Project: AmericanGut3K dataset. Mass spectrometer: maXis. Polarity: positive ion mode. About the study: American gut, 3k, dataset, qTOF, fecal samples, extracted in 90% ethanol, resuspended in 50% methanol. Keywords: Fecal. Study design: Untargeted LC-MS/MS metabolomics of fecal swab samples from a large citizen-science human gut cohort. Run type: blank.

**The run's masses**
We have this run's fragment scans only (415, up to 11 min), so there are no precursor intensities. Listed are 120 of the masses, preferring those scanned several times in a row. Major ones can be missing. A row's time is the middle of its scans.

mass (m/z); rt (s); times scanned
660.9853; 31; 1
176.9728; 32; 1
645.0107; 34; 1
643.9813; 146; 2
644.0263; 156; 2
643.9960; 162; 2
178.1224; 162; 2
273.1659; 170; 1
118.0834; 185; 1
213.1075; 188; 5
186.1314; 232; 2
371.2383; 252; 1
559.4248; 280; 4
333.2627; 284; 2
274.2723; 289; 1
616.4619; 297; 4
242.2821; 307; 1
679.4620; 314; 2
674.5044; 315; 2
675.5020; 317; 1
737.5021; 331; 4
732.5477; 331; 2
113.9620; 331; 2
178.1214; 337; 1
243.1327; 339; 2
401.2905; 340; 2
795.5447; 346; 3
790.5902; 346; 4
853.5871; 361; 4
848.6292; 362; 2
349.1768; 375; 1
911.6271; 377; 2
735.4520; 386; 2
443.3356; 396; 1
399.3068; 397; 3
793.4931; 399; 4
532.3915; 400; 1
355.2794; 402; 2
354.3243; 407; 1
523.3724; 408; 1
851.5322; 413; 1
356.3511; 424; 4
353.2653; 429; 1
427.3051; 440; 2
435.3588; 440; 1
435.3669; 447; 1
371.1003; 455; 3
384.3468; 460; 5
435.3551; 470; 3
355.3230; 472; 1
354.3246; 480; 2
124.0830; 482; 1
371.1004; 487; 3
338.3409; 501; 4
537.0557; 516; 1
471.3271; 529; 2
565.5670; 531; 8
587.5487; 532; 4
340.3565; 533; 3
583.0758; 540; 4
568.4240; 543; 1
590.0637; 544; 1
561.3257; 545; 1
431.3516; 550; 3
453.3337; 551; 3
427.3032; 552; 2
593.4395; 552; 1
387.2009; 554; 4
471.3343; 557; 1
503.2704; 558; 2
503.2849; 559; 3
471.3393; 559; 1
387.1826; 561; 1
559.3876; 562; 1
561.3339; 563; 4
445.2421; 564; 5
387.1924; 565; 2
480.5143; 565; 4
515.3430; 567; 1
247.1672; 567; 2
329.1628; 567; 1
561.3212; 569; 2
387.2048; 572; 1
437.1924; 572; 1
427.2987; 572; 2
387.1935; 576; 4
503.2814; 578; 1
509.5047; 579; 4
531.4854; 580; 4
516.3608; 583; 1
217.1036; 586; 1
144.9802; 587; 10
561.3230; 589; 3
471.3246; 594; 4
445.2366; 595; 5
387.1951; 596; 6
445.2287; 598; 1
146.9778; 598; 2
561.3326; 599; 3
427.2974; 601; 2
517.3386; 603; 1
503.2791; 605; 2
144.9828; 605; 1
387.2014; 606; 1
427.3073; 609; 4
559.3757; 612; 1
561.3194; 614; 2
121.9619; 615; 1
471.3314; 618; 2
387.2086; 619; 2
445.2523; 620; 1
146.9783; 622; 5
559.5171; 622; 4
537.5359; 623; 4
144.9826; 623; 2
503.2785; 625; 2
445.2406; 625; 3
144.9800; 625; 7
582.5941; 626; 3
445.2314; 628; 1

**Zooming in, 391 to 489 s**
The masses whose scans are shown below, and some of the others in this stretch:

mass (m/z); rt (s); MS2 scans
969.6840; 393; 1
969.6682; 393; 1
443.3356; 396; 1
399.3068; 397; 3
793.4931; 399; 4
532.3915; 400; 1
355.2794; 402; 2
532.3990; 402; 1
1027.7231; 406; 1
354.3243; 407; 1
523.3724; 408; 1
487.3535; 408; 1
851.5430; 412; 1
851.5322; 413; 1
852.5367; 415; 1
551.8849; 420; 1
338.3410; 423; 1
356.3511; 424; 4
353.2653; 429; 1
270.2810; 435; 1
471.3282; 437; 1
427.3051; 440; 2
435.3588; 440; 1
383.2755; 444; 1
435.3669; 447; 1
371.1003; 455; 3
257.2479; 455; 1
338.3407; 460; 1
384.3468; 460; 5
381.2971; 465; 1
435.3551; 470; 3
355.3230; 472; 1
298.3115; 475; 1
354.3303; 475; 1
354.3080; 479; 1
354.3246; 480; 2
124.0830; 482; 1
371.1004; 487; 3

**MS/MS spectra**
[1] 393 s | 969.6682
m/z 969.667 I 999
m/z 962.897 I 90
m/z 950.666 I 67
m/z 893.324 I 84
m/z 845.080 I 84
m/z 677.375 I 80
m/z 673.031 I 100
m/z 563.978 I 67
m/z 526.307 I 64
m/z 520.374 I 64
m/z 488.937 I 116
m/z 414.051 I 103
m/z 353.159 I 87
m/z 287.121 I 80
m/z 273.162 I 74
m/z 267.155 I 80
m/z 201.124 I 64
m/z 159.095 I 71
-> Ion formula C48H98NaO17+; adduct and structure open. Another ion of the same compound would help confirm this.

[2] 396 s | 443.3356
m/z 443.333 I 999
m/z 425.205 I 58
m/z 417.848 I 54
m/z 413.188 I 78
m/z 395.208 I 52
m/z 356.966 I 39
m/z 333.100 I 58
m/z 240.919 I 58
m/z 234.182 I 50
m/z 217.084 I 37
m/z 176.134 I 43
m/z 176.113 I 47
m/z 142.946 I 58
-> Tentative composition C23H48NaO6+. Another ion of the same compound would help confirm this.

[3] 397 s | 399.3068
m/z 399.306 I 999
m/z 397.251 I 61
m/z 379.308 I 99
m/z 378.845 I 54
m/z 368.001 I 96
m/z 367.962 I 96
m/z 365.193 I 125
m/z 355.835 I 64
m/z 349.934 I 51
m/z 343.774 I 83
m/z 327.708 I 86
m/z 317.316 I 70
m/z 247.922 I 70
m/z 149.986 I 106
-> Tentative composition C21H44NaO5+. Another ion of the same compound would help confirm this.

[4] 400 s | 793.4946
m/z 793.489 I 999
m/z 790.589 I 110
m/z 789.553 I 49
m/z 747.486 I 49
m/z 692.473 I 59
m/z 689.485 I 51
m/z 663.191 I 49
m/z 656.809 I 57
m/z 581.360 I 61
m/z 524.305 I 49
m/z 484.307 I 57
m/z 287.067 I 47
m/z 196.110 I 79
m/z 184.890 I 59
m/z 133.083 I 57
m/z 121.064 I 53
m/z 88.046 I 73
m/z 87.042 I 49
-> Tentative composition C38H74NaO15+. Another ion of the same compound would help confirm this.

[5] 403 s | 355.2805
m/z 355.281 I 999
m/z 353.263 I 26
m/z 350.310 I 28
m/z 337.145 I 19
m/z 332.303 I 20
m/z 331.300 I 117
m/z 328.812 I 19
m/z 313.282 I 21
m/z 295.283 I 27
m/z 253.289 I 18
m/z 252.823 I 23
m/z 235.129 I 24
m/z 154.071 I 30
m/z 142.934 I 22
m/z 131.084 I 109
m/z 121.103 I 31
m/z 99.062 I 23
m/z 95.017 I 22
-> Tentative composition C19H40NaO4+. Another ion of the same compound would help confirm this.

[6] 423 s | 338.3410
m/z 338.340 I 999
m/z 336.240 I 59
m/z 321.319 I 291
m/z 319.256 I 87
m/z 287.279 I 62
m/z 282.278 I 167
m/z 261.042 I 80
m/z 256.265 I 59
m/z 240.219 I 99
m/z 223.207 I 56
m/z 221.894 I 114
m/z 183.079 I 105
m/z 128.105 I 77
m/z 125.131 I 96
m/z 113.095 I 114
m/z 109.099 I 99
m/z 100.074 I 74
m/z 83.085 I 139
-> Ion C22H44NO+, likely [M+H]+ of C22H43NO; structure open.

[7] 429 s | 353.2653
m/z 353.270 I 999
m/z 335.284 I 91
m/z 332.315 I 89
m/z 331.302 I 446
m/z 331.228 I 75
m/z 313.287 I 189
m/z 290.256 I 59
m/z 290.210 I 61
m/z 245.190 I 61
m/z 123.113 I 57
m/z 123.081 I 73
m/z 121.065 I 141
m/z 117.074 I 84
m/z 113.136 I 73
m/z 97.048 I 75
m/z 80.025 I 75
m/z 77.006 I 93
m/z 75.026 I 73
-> By mass alone: 123.081 C8H11O+, 121.065 C8H9O+.

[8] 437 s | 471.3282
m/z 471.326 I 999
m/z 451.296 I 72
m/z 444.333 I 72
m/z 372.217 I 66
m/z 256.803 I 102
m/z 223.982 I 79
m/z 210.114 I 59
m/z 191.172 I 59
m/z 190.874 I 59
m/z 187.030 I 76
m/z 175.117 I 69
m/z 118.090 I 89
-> Tentative composition C24H48NaO7+. Another ion of the same compound would help confirm this.

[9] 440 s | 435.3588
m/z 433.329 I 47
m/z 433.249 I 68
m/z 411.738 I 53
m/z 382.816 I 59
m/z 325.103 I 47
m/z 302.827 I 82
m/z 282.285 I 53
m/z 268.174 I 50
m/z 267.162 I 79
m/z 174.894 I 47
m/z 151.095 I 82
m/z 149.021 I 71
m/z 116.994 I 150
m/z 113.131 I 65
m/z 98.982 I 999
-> Ion formula C24H52O4P+; adduct and structure open. This scan alone may not settle the call. Some main peaks are unassigned, so the spectrum may be mixed.

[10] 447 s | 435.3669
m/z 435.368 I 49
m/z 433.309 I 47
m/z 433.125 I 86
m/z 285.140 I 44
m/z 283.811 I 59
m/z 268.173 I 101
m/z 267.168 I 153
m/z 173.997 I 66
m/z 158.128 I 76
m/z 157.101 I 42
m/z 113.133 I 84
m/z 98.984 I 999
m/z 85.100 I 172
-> Tentative composition C24H51O6+. This scan alone may not settle the call. Some main peaks are unassigned, so the spectrum may be mixed.

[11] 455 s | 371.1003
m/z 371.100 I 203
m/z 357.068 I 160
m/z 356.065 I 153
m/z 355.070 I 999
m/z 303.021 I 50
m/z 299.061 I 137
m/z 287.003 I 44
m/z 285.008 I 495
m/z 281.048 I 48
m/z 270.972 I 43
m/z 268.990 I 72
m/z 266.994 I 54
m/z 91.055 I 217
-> Reads as siloxane background ion.

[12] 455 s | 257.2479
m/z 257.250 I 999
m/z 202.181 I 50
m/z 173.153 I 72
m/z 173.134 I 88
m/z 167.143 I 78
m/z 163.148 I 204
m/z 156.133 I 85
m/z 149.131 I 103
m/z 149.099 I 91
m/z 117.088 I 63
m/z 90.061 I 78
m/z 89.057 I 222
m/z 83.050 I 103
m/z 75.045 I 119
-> By mass alone: 75.045 C3H7O2+.

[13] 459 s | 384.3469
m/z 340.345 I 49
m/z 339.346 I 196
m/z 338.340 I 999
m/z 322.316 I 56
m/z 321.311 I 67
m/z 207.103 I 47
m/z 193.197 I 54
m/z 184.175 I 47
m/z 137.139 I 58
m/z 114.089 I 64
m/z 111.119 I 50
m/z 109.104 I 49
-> Ion C23H46NO3+, likely [M+H]+ of C23H45NO3; structure open.
Fragment ions: m/z 338.340 C22H44NO+

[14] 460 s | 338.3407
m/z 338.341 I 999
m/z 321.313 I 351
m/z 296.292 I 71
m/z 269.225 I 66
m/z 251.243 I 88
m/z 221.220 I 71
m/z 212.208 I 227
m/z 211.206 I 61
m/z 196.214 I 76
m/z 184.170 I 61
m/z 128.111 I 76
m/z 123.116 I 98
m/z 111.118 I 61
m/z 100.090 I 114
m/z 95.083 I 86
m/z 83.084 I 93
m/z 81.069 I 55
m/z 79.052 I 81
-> Ion formula C22H44NO+; adduct and structure open.

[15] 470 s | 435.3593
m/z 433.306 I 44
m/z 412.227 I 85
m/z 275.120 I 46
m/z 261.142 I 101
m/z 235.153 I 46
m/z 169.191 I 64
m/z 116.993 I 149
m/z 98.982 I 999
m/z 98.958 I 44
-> Ion formula C24H52O4P+; adduct and structure open. This scan alone may not settle the call. Some main peaks are unassigned, so the spectrum may be mixed.

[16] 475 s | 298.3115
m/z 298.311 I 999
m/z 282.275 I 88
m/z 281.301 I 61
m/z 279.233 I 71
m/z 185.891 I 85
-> Tentative composition C19H40NO+.

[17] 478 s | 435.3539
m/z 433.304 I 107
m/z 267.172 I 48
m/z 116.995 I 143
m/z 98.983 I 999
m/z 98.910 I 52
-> Tentative composition C24H48N2NaO3+. This scan alone may not settle the call.
Candidates for C24H48N2O3 [M+Na]+, with the chance of each: 2-amino-6-(octadecanoylamino)hexanoic acid, CCCCCCCCCCCCCCCCCC(=O)NCCCCC(N)C(=O)O (0.34) | other (0.66)

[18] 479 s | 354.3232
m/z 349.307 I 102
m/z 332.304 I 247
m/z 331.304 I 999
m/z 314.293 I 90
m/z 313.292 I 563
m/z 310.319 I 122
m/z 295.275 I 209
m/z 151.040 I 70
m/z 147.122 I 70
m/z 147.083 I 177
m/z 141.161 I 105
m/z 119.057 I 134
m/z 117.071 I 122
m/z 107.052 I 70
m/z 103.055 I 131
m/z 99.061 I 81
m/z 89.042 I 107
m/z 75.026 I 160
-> By mass alone: 103.055 C8H7+.

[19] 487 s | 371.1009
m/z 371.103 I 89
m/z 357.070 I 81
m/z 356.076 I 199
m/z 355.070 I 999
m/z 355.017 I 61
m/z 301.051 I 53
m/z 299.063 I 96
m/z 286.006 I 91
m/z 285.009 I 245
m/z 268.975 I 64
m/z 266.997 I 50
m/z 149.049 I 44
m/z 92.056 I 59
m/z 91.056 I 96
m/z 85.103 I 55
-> Reads as siloxane background ion.

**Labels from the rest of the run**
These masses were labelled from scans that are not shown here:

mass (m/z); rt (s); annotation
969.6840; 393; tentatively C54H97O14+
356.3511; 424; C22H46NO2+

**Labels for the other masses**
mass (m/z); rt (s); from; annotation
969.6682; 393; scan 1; probably C48H98NaO17+
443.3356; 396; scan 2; tentatively C23H48NaO6+
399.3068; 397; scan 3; tentatively C21H44NaO5+
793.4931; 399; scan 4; tentatively C38H74NaO15+
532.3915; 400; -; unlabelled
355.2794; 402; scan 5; tentatively C19H40NaO4+
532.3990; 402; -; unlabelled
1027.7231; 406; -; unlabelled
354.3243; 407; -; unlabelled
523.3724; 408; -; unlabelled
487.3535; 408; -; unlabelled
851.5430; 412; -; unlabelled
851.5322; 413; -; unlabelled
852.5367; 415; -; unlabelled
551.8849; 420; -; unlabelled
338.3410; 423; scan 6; probably C22H43NO [M+H]+
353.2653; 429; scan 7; unlabelled
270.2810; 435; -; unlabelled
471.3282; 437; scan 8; tentatively C24H48NaO7+
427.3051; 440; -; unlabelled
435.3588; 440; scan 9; probably C24H52O4P+ (the spectrum may be mixed)
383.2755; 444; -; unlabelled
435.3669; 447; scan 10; tentatively C24H51O6+ (the spectrum may be mixed)
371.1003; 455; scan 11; probably a siloxane background ion
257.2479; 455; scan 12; unlabelled
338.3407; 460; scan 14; probably C22H44NO+
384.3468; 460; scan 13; probably C23H45NO3 [M+H]+
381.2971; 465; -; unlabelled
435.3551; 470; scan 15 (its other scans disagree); probably C24H52O4P+ (the spectrum may be mixed)
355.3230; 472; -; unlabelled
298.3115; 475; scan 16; tentatively C19H40NO+
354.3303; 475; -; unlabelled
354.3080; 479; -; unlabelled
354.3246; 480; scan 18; unlabelled
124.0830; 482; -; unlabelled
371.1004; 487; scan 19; probably a siloxane background ion